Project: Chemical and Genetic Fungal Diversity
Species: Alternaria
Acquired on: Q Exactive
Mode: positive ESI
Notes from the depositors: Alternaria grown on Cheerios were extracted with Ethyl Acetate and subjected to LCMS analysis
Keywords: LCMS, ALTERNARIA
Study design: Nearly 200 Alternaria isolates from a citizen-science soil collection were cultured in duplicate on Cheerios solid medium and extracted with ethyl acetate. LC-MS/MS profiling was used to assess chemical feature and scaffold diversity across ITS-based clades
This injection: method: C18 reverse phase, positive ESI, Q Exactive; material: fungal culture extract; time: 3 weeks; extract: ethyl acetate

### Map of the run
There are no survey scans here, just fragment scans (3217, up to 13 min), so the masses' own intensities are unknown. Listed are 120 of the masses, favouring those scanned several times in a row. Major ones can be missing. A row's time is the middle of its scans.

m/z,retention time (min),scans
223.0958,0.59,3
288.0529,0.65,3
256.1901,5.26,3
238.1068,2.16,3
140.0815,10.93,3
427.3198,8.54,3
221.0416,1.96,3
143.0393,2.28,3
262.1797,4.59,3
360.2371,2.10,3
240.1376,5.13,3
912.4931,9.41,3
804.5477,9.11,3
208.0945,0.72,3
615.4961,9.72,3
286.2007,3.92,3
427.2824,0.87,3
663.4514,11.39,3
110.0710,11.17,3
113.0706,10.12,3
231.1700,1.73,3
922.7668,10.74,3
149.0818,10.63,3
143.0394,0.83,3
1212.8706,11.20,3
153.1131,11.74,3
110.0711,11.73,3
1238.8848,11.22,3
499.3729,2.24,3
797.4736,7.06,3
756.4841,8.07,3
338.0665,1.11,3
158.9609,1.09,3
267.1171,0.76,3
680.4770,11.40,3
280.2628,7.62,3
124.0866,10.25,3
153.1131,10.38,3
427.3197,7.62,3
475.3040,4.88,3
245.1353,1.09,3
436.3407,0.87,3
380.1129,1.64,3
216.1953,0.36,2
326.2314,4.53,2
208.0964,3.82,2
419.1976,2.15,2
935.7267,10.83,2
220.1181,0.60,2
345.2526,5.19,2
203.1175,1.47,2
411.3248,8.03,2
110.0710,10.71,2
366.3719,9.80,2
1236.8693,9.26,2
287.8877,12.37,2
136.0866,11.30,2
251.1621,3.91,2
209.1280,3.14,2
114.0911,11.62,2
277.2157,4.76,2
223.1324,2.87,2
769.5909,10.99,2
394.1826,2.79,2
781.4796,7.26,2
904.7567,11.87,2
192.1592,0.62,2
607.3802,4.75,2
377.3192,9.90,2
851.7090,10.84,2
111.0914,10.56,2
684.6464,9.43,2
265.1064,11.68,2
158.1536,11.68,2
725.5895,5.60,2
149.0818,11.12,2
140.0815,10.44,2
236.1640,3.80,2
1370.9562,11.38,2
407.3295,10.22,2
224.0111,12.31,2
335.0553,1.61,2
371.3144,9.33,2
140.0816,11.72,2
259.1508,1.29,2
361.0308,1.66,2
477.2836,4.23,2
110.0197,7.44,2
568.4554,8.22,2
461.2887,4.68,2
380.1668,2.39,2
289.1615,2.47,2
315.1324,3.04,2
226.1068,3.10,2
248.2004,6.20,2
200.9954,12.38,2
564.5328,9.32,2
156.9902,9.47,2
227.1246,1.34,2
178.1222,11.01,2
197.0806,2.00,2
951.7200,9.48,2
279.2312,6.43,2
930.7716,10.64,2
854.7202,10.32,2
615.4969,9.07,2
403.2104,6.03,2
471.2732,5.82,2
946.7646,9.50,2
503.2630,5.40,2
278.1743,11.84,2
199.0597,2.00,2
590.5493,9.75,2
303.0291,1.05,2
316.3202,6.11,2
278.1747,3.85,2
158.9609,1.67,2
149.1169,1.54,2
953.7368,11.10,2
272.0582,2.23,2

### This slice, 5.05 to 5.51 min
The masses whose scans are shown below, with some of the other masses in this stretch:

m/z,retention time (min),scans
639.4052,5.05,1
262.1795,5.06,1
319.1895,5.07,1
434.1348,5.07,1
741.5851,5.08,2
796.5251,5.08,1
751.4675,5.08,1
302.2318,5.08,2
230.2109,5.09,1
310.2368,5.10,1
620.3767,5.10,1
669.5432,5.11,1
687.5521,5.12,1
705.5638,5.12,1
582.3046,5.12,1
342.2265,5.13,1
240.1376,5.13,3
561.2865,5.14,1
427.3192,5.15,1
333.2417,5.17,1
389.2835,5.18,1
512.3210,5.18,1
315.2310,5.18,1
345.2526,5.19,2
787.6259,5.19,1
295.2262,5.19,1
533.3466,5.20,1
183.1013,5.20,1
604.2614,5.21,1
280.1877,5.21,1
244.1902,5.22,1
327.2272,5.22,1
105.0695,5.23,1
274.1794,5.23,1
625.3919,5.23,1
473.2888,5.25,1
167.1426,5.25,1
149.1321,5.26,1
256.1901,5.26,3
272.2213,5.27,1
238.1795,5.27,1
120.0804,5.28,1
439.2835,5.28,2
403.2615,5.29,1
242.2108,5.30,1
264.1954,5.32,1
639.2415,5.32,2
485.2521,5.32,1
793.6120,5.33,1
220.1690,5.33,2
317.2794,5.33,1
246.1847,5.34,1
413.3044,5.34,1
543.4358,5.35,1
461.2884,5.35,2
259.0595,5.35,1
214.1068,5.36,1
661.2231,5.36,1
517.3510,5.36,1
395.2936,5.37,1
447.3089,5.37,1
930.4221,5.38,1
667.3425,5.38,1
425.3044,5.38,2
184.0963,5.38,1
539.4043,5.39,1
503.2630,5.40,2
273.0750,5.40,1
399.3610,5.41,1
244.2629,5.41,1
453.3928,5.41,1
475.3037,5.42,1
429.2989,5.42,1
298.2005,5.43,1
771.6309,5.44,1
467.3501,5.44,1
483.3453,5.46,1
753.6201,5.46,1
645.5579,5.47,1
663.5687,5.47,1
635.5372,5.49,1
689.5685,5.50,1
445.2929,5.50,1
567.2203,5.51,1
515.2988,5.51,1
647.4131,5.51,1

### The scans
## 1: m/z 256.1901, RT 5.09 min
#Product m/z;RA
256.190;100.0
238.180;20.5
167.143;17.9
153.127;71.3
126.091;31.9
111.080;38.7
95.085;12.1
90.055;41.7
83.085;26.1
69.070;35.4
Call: Composition C14H26NO3+; not identified further.
Peak formulas, by exact mass:
- 256.190 C14H26NO3+ precursor
- 238.180 C14H24NO2+ (loss of H2O)
- 167.143 C11H19O+ (loss of C3H7NO2)
- 153.127 C10H17O+ (loss of C4H9NO2)
- 126.091 C7H12NO+ (loss of C7H14O2)
- 111.080 C7H11O+ (loss of C7H15NO2)
- 95.085 C7H11+ (loss of C7H15NO3)
- 90.055 C3H8NO2+ (loss of C11H18O)
- 83.085 C6H11+ (loss of C8H15NO3)
- 69.070 C5H9+ (loss of C9H17NO3)

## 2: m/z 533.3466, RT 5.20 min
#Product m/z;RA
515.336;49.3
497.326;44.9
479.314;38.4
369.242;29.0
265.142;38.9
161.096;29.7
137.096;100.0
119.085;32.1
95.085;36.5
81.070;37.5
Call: Composition C31H49O7+; not identified further.
Peak formulas, by exact mass:
- 515.336 C31H47O6+ (loss of H2O)
- 497.326 C31H45O5+ (loss of 2 H2O)
- 479.314 C31H43O4+ (loss of 3 H2O)
- 369.242 C24H33O3+ (loss of C7H16O4)
- 265.142 C15H21O4+
- 161.096 C11H13O+
- 137.096 C9H13O+
- 119.085 C9H11+
- 95.085 C7H11+
- 81.070 C6H9+

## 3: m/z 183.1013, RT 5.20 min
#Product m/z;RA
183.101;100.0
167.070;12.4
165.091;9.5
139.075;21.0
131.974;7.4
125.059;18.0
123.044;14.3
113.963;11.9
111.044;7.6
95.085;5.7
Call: Likely formula C10H14O3 ([M+H]+, ion C10H15O3+).
Peak formulas, by exact mass:
- 183.101 C10H15O3+ precursor
- 167.070 C9H11O3+ (loss of CH4)
- 165.091 C10H13O2+ (loss of H2O)
- 139.075 C8H11O2+ (loss of C2H4O)
- 125.059 C7H9O2+ (loss of C3H6O)
- 123.044 C7H7O2+ (loss of C3H8O)
- 111.044 C6H7O2+ (loss of C4H8O)
- 95.085 C7H11+ (loss of C3H4O3)

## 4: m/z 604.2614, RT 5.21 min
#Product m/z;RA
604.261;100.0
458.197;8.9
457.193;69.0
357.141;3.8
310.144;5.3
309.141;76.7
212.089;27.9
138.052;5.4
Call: Likely formula C31H39N3O8 ([M+Na]+, ion C31H39N3NaO8+).
Peak formulas, by exact mass:
- 604.261 C31H39N3NaO8+ precursor
- 457.193 C22H30N2NaO7+ (loss of C9H9NO)
- 357.141 C17H22N2NaO5+
- 309.141 C13H22N2NaO5+
- 212.089 C8H15NNaO4+
- 138.052 C5H9NNaO2+

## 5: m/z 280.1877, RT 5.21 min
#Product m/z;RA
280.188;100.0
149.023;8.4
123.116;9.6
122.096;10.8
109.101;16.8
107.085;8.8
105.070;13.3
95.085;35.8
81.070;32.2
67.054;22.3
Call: Tentative composition C14H27NNaO3+. Another ion of the same compound would help confirm this.
Peak formulas, by exact mass:
- 280.188 C14H27NNaO3+ precursor
- 123.116 C9H15+ (loss of C5H12NNaO3)
- 122.096 C8H12N+
- 109.101 C8H13+ (loss of C6H14NNaO3)
- 107.085 C8H11+
- 105.070 C8H9+
- 95.085 C7H11+ (loss of C7H16NNaO3)
- 81.070 C6H9+ (loss of C8H18NNaO3)
- 67.054 C5H7+

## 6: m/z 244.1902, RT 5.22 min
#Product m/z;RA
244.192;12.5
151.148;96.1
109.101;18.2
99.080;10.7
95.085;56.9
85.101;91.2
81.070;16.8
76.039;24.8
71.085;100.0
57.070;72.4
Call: Composition C13H26NO3+; not identified further.
Peak formulas, by exact mass:
- 244.192 C13H26NO3+ precursor
- 151.148 C11H19+ (loss of C2H7NO3)
- 109.101 C8H13+ (loss of C5H13NO3)
- 99.080 C6H11O+ (loss of C7H15NO2)
- 95.085 C7H11+ (loss of C6H15NO3)
- 85.101 C6H13+ (loss of C7H13NO3)
- 81.070 C6H9+ (loss of C7H17NO3)
- 76.039 C2H6NO2+ (loss of C11H20O)
- 71.085 C5H11+ (loss of C8H15NO3)
- 57.070 C4H9+ (loss of C9H17NO3)

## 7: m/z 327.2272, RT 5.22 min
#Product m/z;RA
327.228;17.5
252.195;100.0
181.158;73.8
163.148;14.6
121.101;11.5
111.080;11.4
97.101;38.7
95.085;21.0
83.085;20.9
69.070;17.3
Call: Composition C17H31N2O4+; not identified further.
Peak formulas, by exact mass:
- 327.228 C17H31N2O4+ precursor
- 252.195 C15H26NO2+ (loss of C2H5NO2)
- 181.158 C12H21O+ (loss of C5H10N2O3)
- 163.148 C12H19+ (loss of C5H12N2O4)
- 111.080 C7H11O+
- 97.101 C7H13+
- 95.085 C7H11+
- 83.085 C6H11+
- 69.070 C5H9+

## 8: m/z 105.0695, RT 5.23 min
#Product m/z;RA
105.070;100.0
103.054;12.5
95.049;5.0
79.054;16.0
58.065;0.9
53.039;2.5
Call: Composition C8H9+; not identified further.
Peak formulas, by exact mass:
- 105.070 C8H9+ precursor
- 79.054 C6H7+ (loss of C2H2)
- 53.039 C4H5+ (loss of C4H4)

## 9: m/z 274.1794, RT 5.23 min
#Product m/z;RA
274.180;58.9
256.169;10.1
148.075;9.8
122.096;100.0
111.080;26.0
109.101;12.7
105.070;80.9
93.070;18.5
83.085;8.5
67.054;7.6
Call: Likely formula C17H23NO2 ([M+H]+, ion C17H24NO2+).
Peak formulas, by exact mass:
- 274.180 C17H24NO2+ precursor
- 256.169 C17H22NO+ (loss of H2O)
- 148.075 C9H10NO+ (loss of C8H14O)
- 122.096 C8H12N+ (loss of C9H12O2)
- 111.080 C7H11O+ (loss of C10H13NO)
- 109.101 C8H13+ (loss of C9H11NO2)
- 105.070 C8H9+ (loss of C9H15NO2)
- 93.070 C7H9+ (loss of C10H15NO2)
- 83.085 C6H11+ (loss of C11H13NO2)
- 67.054 C5H7+

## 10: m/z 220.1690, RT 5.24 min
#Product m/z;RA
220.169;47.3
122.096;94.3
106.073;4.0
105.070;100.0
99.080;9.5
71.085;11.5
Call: Likely formula C14H21NO ([M+H]+, ion C14H22NO+).
Peak formulas, by exact mass:
- 220.169 C14H22NO+ precursor
- 122.096 C8H12N+ (loss of C6H10O)
- 105.070 C8H9+ (loss of C6H13NO)
- 99.080 C6H11O+ (loss of C8H11N)
- 71.085 C5H11+ (loss of C9H11NO)
Possible structures for C14H21NO [M+H]+ (probability):
- 3-methyl-N-(2-phenylethyl)pentanamide, CCC(C)CC(=O)NCCc1ccccc1, p=13%
- Phenylethylamide 219.2, CCCCCC(=O)NCCc1ccccc1, p=9%
- none of these, p=78%

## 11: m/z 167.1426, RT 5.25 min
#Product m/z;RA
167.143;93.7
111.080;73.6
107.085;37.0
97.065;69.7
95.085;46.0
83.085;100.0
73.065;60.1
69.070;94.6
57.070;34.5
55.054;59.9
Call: Composition C11H19O+; not identified further.
Peak formulas, by exact mass:
- 167.143 C11H19O+ precursor
- 111.080 C7H11O+ (loss of C4H8)
- 107.085 C8H11+ (loss of C3H8O)
- 97.065 C6H9O+ (loss of C5H10)
- 95.085 C7H11+ (loss of C4H8O)
- 83.085 C6H11+ (loss of C5H8O)
- 73.065 C4H9O+ (loss of C7H10)
- 69.070 C5H9+ (loss of C6H10O)
- 57.070 C4H9+ (loss of C7H10O)
- 55.054 C4H7+ (loss of C7H12O)

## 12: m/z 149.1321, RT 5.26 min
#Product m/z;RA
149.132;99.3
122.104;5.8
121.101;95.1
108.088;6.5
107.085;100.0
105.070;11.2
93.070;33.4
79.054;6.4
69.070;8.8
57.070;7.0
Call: Composition C11H17+; not identified further.
Peak formulas, by exact mass:
- 149.132 C11H17+ precursor
- 107.085 C8H11+ (loss of C3H6)
- 105.070 C8H9+ (loss of C3H8)
- 93.070 C7H9+ (loss of C4H8)
- 79.054 C6H7+ (loss of C5H10)
- 69.070 C5H9+ (loss of C6H8)
- 57.070 C4H9+ (loss of C7H8)

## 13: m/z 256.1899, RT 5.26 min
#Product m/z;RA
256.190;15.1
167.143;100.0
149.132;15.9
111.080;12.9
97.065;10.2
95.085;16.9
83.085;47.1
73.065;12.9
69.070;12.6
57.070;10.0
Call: Composition C14H26NO3+; not identified further.
Peak formulas, by exact mass:
- 256.190 C14H26NO3+ precursor
- 167.143 C11H19O+ (loss of C3H7NO2)
- 149.132 C11H17+ (loss of C3H9NO3)
- 111.080 C7H11O+ (loss of C7H15NO2)
- 97.065 C6H9O+ (loss of C8H17NO2)
- 95.085 C7H11+ (loss of C7H15NO3)
- 83.085 C6H11+ (loss of C8H15NO3)
- 73.065 C4H9O+ (loss of C10H17NO2)
- 69.070 C5H9+ (loss of C9H17NO3)
- 57.070 C4H9+ (loss of C10H17NO3)

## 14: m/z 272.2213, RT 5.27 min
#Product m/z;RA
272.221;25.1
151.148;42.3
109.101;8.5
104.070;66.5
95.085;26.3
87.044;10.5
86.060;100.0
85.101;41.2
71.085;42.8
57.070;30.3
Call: Composition C15H30NO3+; not identified further. Class: Carboxylic acids and derivatives.
Peak formulas, by exact mass:
- 272.221 C15H30NO3+ precursor
- 151.148 C11H19+ (loss of C4H11NO3)
- 109.101 C8H13+ (loss of C7H17NO3)
- 104.070 C4H10NO2+ (loss of C11H20O)
- 95.085 C7H11+ (loss of C8H19NO3)
- 87.044 C4H7O2+ (loss of C11H23NO)
- 86.060 C4H8NO+ (loss of C11H22O2)
- 85.101 C6H13+ (loss of C9H17NO3)
- 71.085 C5H11+
- 57.070 C4H9+

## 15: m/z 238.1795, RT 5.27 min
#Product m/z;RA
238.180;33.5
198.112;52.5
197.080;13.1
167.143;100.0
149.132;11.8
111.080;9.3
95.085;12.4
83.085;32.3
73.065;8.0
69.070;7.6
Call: Composition C14H24NO2+; not identified further.
Peak formulas, by exact mass:
- 238.180 C14H24NO2+ precursor
- 167.143 C11H19O+ (loss of C3H5NO)
- 149.132 C11H17+ (loss of C3H7NO2)
- 111.080 C7H11O+ (loss of C7H13NO)
- 95.085 C7H11+ (loss of C7H13NO2)
- 83.085 C6H11+ (loss of C8H13NO2)
- 73.065 C4H9O+ (loss of C10H15NO)
- 69.070 C5H9+ (loss of C9H15NO2)

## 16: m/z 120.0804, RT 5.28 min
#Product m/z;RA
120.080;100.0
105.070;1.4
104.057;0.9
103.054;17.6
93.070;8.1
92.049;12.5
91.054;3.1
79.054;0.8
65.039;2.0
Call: Composition C8H10N+; not identified further.
Peak formulas, by exact mass:
- 120.080 C8H10N+ precursor
- 103.054 C8H7+ (loss of NH3)
- 93.070 C7H9+ (loss of HCN)
- 92.049 C6H6N+ (loss of C2H4)
- 91.054 C7H7+ (loss of CH3N)
- 79.054 C6H7+ (loss of C2H3N)
- 65.039 C5H5+ (loss of C3H5N)

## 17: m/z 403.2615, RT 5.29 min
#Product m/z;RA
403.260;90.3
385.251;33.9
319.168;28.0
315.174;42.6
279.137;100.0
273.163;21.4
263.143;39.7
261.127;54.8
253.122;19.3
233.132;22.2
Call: Tentative composition C28H35O2+. Another ion of the same compound would help confirm this.
Peak formulas, by exact mass:
- 403.260 C28H35O2+ precursor
- 385.251 C28H33O+ (loss of H2O)
- 319.168 C22H23O2+ (loss of C6H12)
- 315.174 C23H23O+ (loss of C5H12O)
- 279.137 C19H19O2+ (loss of C9H16)
- 273.163 C21H21+ (loss of C7H14O2)
- 263.143 C19H19O+ (loss of C9H16O)
- 261.127 C19H17O+ (loss of C9H18O)
- 253.122 C17H17O2+ (loss of C11H18)
- 233.132 C18H17+ (loss of C10H18O2)

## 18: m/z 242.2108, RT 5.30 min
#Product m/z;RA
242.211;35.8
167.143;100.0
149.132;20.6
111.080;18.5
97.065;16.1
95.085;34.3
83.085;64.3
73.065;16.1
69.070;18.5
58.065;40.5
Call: Likely formula C14H27NO2 ([M+H]+, ion C14H28NO2+).
Peak formulas, by exact mass:
- 242.211 C14H28NO2+ precursor
- 167.143 C11H19O+ (loss of C3H9NO)
- 149.132 C11H17+
- 111.080 C7H11O+ (loss of C7H17NO)
- 97.065 C6H9O+ (loss of C8H19NO)
- 95.085 C7H11+ (loss of C7H17NO2)
- 83.085 C6H11+ (loss of C8H17NO2)
- 73.065 C4H9O+ (loss of C10H19NO)
- 69.070 C5H9+ (loss of C9H19NO2)
- 58.065 C3H8N+ (loss of C11H20O2)

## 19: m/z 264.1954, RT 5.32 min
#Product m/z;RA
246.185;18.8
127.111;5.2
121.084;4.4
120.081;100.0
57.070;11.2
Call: Composition C16H26NO2+; not identified further.
Peak formulas, by exact mass:
- 246.185 C16H24NO+ (loss of H2O)
- 127.111 C8H15O+ (loss of C8H11NO)
- 120.081 C8H10N+ (loss of C8H16O2)
- 57.070 C4H9+

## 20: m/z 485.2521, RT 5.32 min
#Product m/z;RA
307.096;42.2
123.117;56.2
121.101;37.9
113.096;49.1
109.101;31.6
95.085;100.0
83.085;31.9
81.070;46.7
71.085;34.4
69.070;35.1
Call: Tentative composition C28H37O7+. Another ion of the same compound would help confirm this.
Peak formulas, by exact mass:
- 123.117 C9H15+
- 113.096 C7H13O+
- 109.101 C8H13+
- 95.085 C7H11+
- 83.085 C6H11+
- 81.070 C6H9+
- 71.085 C5H11+
- 69.070 C5H9+

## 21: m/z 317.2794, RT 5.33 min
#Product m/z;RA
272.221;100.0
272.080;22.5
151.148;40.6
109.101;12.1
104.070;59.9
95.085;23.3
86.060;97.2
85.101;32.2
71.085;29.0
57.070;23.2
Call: Composition C17H37N2O3+; not identified further.
Peak formulas, by exact mass:
- 272.221 C15H30NO3+ (loss of C2H7N)
- 151.148 C11H19+
- 109.101 C8H13+
- 104.070 C4H10NO2+
- 95.085 C7H11+
- 86.060 C4H8NO+
- 85.101 C6H13+
- 71.085 C5H11+
- 57.070 C4H9+

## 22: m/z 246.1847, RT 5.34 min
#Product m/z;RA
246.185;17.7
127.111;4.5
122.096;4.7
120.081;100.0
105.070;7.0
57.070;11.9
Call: Composition C16H24NO+; not identified further.
Peak formulas, by exact mass:
- 246.185 C16H24NO+ precursor
- 127.111 C8H15O+ (loss of C8H9N)
- 122.096 C8H12N+ (loss of C8H12O)
- 120.081 C8H10N+ (loss of C8H14O)
- 105.070 C8H9+ (loss of C8H15NO)
- 57.070 C4H9+ (loss of C12H15NO)

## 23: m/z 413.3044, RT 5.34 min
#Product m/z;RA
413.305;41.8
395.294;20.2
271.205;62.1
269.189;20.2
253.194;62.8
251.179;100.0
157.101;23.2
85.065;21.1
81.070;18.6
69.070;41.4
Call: Composition C27H41O3+; not identified further.
Peak formulas, by exact mass:
- 413.305 C27H41O3+ precursor
- 395.294 C27H39O2+ (loss of H2O)
- 271.205 C19H27O+ (loss of C8H14O2)
- 269.189 C19H25O+ (loss of C8H16O2)
- 253.194 C19H25+ (loss of C8H16O3)
- 251.179 C19H23+ (loss of C8H18O3)
- 157.101 C12H13+
- 85.065 C5H9O+
- 81.070 C6H9+
- 69.070 C5H9+

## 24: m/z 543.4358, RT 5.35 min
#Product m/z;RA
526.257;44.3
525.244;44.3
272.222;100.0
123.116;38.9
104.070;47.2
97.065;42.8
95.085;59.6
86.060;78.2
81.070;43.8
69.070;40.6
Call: Tentative composition C30H59N2O6+. A better scan would help confirm this.
Peak formulas, by exact mass:
- 272.222 C15H30NO3+
- 123.116 C9H15+
- 104.070 C4H10NO2+
- 97.065 C6H9O+
- 95.085 C7H11+
- 86.060 C4H8NO+
- 81.070 C6H9+
- 69.070 C5H9+

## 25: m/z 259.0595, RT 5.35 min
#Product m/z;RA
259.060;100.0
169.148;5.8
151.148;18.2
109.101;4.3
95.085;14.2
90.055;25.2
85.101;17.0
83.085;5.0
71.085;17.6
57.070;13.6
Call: Tentative composition C14H11O5+. A better scan would help confirm this.

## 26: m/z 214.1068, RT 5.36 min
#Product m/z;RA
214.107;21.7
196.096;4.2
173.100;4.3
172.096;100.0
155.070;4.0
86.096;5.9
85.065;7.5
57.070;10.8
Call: Composition C10H16NO4+; not identified further.
Peak formulas, by exact mass:
- 214.107 C10H16NO4+ precursor
- 196.096 C10H14NO3+ (loss of H2O)
- 172.096 C8H14NO3+ (loss of C2H2O)
- 155.070 C8H11O3+ (loss of C2H5NO)
- 86.096 C5H12N+ (loss of C5H4O4)
- 85.065 C5H9O+ (loss of C5H7NO3)
- 57.070 C4H9+ (loss of C6H7NO4)

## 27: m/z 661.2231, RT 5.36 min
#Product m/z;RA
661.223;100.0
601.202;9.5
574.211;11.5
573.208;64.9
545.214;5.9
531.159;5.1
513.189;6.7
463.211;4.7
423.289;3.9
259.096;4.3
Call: Likely CC(=O)OC1(C)C(=O)C2=COC3(C=C2C(=C2C(=O)C(C)(OC(C)=O)C(=O)C4=COC5(CCCC(C)O5)CC42)C1=O)CCCC(C)O3 (C34H38O12, [M+Na]+).
Peak formulas, by exact mass:
- 661.223 C34H38NaO12+ precursor
- 601.202 C32H34NaO10+ (loss of C2H4O2)
- 573.208 C31H34NaO9+ (loss of C3H4O3)
- 545.214 C30H34NaO8+ (loss of C4H4O4)
- 513.189 C31H29O7+
- 463.211 C28H31O6+ (loss of C6H7NaO6)
- 259.096 C15H15O4+
Possible structures for C34H38O12 [M+Na]+ (probability):
- CC(=O)OC1(C)C(=O)C2=COC3(C=C2C(=C2C(=O)C(C)(OC(C)=O)C(=O)C4=COC5(CCCC(C)O5)CC42)C1=O)CCCC(C)O3, p=75%
- none of these, p=25%

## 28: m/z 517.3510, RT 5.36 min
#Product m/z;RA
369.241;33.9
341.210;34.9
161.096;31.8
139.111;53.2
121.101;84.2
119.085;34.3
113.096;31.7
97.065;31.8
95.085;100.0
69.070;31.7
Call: Composition C31H49O6+; not identified further. Class: Steroids and steroid derivatives.
Peak formulas, by exact mass:
- 369.241 C24H33O3+ (loss of C7H16O3)
- 341.210 C22H29O3+ (loss of C9H20O3)
- 161.096 C11H13O+
- 139.111 C9H15O+
- 119.085 C9H11+
- 113.096 C7H13O+
- 97.065 C6H9O+
- 95.085 C7H11+
- 69.070 C5H9+

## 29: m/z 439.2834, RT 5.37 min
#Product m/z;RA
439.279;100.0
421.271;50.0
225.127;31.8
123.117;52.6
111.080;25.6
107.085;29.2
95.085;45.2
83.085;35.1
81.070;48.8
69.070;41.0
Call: By mass alone: 123.117 C9H15+, 111.080 C7H11O+, 107.085 C8H11+, 95.085 C7H11+, 83.085 C6H11+, 81.070 C6H9+, 69.070 C5H9+.

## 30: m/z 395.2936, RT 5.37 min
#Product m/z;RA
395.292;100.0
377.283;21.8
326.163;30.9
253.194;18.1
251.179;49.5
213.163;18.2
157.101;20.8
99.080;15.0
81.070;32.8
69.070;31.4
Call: Composition C27H39O2+; not identified further.
Peak formulas, by exact mass:
- 395.292 C27H39O2+ precursor
- 377.283 C27H37O+ (loss of H2O)
- 253.194 C19H25+ (loss of C8H14O2)
- 251.179 C19H23+ (loss of C8H16O2)
- 213.163 C16H21+ (loss of C11H18O2)
- 157.101 C12H13+
- 99.080 C6H11O+
- 81.070 C6H9+
- 69.070 C5H9+

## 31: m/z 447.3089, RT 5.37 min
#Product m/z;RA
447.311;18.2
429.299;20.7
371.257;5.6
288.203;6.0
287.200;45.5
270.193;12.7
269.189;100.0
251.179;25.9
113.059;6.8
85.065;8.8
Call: Composition C27H43O5+; not identified further.
Peak formulas, by exact mass:
- 447.311 C27H43O5+ precursor
- 429.299 C27H41O4+ (loss of H2O)
- 371.257 C24H35O3+ (loss of C3H8O2)
- 287.200 C19H27O2+ (loss of C8H16O3)
- 269.189 C19H25O+ (loss of C8H18O4)
- 113.059 C6H9O2+
- 85.065 C5H9O+

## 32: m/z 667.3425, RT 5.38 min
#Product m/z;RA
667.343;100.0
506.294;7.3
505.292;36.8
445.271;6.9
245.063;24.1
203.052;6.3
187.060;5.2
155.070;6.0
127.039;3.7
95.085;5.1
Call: Tentative composition C36H52NaO10+. A better scan would help confirm this.
Peak formulas, by exact mass:
- 667.343 C36H52NaO10+ precursor
- 505.292 C30H42NaO5+ (loss of C6H10O5)
- 245.063 C8H14NaO7+
- 203.052 C6H12NaO6+
- 187.060 C8H11O5+
- 155.070 C8H11O3+
- 127.039 C6H7O3+
- 95.085 C7H11+

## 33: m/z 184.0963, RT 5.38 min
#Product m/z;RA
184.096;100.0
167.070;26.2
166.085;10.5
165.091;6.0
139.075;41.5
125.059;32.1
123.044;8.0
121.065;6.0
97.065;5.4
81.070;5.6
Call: Composition C9H14NO3+; not identified further.
Peak formulas, by exact mass:
- 184.096 C9H14NO3+ precursor
- 167.070 C9H11O3+ (loss of NH3)
- 166.085 C9H12NO2+ (loss of H2O)
- 139.075 C8H11O2+ (loss of CH3NO)
- 125.059 C7H9O2+ (loss of C2H5NO)
- 123.044 C7H7O2+ (loss of C2H7NO)
- 121.065 C8H9O+ (loss of CH5NO2)
- 97.065 C6H9O+ (loss of C3H5NO2)
- 81.070 C6H9+ (loss of C3H5NO3)

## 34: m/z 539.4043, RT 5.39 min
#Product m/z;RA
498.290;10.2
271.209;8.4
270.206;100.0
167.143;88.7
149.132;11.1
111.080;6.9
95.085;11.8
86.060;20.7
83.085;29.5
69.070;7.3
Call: Composition C30H55N2O6+; not identified further.
Peak formulas, by exact mass:
- 270.206 C15H28NO3+
- 167.143 C11H19O+
- 149.132 C11H17+
- 111.080 C7H11O+
- 95.085 C7H11+
- 86.060 C4H8NO+
- 83.085 C6H11+
- 69.070 C5H9+

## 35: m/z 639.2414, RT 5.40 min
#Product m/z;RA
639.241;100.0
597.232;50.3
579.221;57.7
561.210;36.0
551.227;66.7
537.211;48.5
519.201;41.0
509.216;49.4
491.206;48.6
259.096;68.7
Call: Appears at about the same time as scan 27, and together they fit one molecule, C34H38O12, as [M+Na]+ there and [M+H]+ here. Level 3: C34H38O12 | [M+H]+ | CC(=O)OC1(C)C(=O)C2=COC3(C=C2C(=C2C(=O)C(C)(OC(C)=O)C(=O)C4=COC5(CCCC(C)O5)CC42)C1=O)CCCC(C)O3 or isomer.
Peak formulas, by exact mass:
- 639.241 C34H39O12+ precursor
- 597.232 C32H37O11+ (loss of C2H2O)
- 579.221 C32H35O10+ (loss of C2H4O2)
- 561.210 C32H33O9+ (loss of C2H6O3)
- 551.227 C31H35O9+ (loss of C3H4O3)
- 537.211 C30H33O9+ (loss of C4H6O3)
- 519.201 C30H31O8+ (loss of C4H8O4)
- 509.216 C29H33O8+ (loss of C5H6O4)
- 491.206 C29H31O7+ (loss of C5H8O5)
- 259.096 C15H15O4+

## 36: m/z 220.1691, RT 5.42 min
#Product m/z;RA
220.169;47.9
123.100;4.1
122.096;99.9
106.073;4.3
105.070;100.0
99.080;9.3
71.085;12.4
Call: Likely formula C14H21NO ([M+H]+, ion C14H22NO+).
Peak formulas, by exact mass:
- 220.169 C14H22NO+ precursor
- 122.096 C8H12N+ (loss of C6H10O)
- 105.070 C8H9+ (loss of C6H13NO)
- 99.080 C6H11O+ (loss of C8H11N)
- 71.085 C5H11+ (loss of C9H11NO)
Possible structures for C14H21NO [M+H]+ (probability):
- 3-methyl-N-(2-phenylethyl)pentanamide, CCC(C)CC(=O)NCCc1ccccc1, p=13%
- Phenylethylamide 219.2, CCCCCC(=O)NCCc1ccccc1, p=9%
- none of these, p=78%

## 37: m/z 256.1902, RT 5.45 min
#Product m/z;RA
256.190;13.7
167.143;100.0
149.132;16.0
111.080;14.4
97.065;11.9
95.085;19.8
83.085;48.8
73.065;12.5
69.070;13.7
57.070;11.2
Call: Composition C14H26NO3+; not identified further.
Peak formulas, by exact mass:
- 256.190 C14H26NO3+ precursor
- 167.143 C11H19O+ (loss of C3H7NO2)
- 149.132 C11H17+ (loss of C3H9NO3)
- 111.080 C7H11O+ (loss of C7H15NO2)
- 97.065 C6H9O+ (loss of C8H17NO2)
- 95.085 C7H11+ (loss of C7H15NO3)
- 83.085 C6H11+ (loss of C8H15NO3)
- 73.065 C4H9O+ (loss of C10H17NO2)
- 69.070 C5H9+ (loss of C9H17NO3)
- 57.070 C4H9+ (loss of C10H17NO3)

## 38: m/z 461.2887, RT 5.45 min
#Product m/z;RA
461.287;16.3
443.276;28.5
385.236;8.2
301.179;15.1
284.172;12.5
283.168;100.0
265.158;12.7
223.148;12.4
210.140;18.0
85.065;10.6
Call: Composition C27H41O6+; not identified further.
Peak formulas, by exact mass:
- 461.287 C27H41O6+ precursor
- 385.236 C24H33O4+ (loss of C3H8O2)
- 301.179 C19H25O3+ (loss of C8H16O3)
- 283.168 C19H23O2+ (loss of C8H18O4)
- 223.148 C17H19+
- 210.140 C16H18+•
- 85.065 C5H9O+

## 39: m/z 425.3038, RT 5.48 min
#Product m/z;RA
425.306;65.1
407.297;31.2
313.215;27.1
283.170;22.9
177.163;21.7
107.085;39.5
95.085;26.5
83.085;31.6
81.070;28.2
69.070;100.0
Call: Composition C28H41O3+; not identified further.
Peak formulas, by exact mass:
- 425.306 C28H41O3+ precursor
- 313.215 C21H29O2+ (loss of C7H12O)
- 177.163 C13H21+
- 107.085 C8H11+
- 95.085 C7H11+
- 83.085 C6H11+
- 81.070 C6H9+
- 69.070 C5H9+

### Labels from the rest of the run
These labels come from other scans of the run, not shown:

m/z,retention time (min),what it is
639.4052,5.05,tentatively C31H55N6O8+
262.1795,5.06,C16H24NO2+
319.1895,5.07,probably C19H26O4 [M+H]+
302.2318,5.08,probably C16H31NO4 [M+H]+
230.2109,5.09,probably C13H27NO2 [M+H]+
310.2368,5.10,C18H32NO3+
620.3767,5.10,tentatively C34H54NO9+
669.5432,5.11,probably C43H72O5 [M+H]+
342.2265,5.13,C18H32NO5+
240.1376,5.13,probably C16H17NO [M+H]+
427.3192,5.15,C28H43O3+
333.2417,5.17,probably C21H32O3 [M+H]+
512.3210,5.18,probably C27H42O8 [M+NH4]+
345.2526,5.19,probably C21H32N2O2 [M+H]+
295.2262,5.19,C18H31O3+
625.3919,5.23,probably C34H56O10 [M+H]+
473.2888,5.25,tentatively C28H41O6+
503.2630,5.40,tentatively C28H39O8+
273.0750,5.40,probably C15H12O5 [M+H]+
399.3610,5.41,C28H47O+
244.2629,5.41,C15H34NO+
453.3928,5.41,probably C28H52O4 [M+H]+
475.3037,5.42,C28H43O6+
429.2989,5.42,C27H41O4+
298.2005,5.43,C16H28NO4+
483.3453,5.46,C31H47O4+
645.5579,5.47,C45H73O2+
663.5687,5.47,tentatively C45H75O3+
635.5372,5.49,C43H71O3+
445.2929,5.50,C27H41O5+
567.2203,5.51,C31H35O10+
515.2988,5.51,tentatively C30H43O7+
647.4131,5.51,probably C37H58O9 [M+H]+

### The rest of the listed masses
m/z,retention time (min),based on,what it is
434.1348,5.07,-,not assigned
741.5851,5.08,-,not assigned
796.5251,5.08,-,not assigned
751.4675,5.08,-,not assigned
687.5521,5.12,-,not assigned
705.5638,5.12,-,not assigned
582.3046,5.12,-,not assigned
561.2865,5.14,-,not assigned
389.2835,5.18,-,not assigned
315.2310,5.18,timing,probably [M+H-H2O]+ of the molecule that gives 333.2417 (C21H32O3)
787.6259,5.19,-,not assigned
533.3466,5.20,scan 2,C31H49O7+
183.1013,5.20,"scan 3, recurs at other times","probably C10H14O3 [M+H]+ (perhaps background, or a peak's tail)"
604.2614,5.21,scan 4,probably C31H39N3O8 [M+Na]+
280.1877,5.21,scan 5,tentatively C14H27NNaO3+
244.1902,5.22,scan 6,C13H26NO3+
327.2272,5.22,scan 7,C17H31N2O4+
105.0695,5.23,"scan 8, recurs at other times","C8H9+ (perhaps background, or a peak's tail)"
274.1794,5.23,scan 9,probably C17H23NO2 [M+H]+
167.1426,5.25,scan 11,C11H19O+
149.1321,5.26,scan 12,C11H17+
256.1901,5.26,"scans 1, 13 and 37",C14H26NO3+
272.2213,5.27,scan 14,C15H30NO3+
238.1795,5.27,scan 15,C14H24NO2+
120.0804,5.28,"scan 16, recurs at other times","C8H10N+ (perhaps background, or a peak's tail)"
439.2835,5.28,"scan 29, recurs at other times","not assigned (perhaps background, or a peak's tail)"
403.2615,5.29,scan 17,tentatively C28H35O2+
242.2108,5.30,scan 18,probably C14H27NO2 [M+H]+
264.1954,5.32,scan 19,C16H26NO2+
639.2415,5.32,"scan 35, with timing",probably [M+H]+ of the molecule that gives 661.2231 (C34H38O12)
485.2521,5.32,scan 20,tentatively C28H37O7+
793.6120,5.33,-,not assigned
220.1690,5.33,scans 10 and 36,probably C14H21NO [M+H]+
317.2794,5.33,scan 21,C17H37N2O3+
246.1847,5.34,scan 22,C16H24NO+
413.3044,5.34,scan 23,C27H41O3+
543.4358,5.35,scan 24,tentatively C30H59N2O6+
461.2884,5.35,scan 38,C27H41O6+
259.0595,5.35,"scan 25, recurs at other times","tentatively C14H11O5+ (perhaps background, or a peak's tail)"
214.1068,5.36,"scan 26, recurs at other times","C10H16NO4+ (perhaps background, or a peak's tail)"
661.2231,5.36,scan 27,"likely CC(=O)OC1(C)C(=O)C2=COC3(C=C2C(=C2C(=O)C(C)(OC(C)=O)C(=O)C4=COC5(CCCC(C)O5)CC42)C1=O)CCCC(C)O3, C34H38O12 [M+Na]+"
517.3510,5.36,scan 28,C31H49O6+
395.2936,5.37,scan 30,C27H39O2+
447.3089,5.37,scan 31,C27H43O5+
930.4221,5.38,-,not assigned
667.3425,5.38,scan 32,tentatively C36H52NaO10+
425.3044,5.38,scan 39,C28H41O3+
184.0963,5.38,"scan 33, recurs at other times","C9H14NO3+ (perhaps background, or a peak's tail)"
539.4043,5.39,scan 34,C30H55N2O6+
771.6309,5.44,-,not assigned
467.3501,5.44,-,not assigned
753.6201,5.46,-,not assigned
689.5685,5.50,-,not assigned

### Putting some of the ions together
- At 5.17 min, 2 masses probably come from one molecule, C21H32O3: 333.2417 [M+H]+ and 315.2310 [M+H-H2O]+.
- At 5.36 min, 2 masses probably come from one molecule, likely CC(=O)OC1(C)C(=O)C2=COC3(C=C2C(=C2C(=O)C(C)(OC(C)=O)C(=O)C4=COC5(CCCC(C)O5)CC42)C1=O)CCCC(C)O3 (C34H38O12): 661.2231 [M+Na]+ and 639.2415 [M+H]+.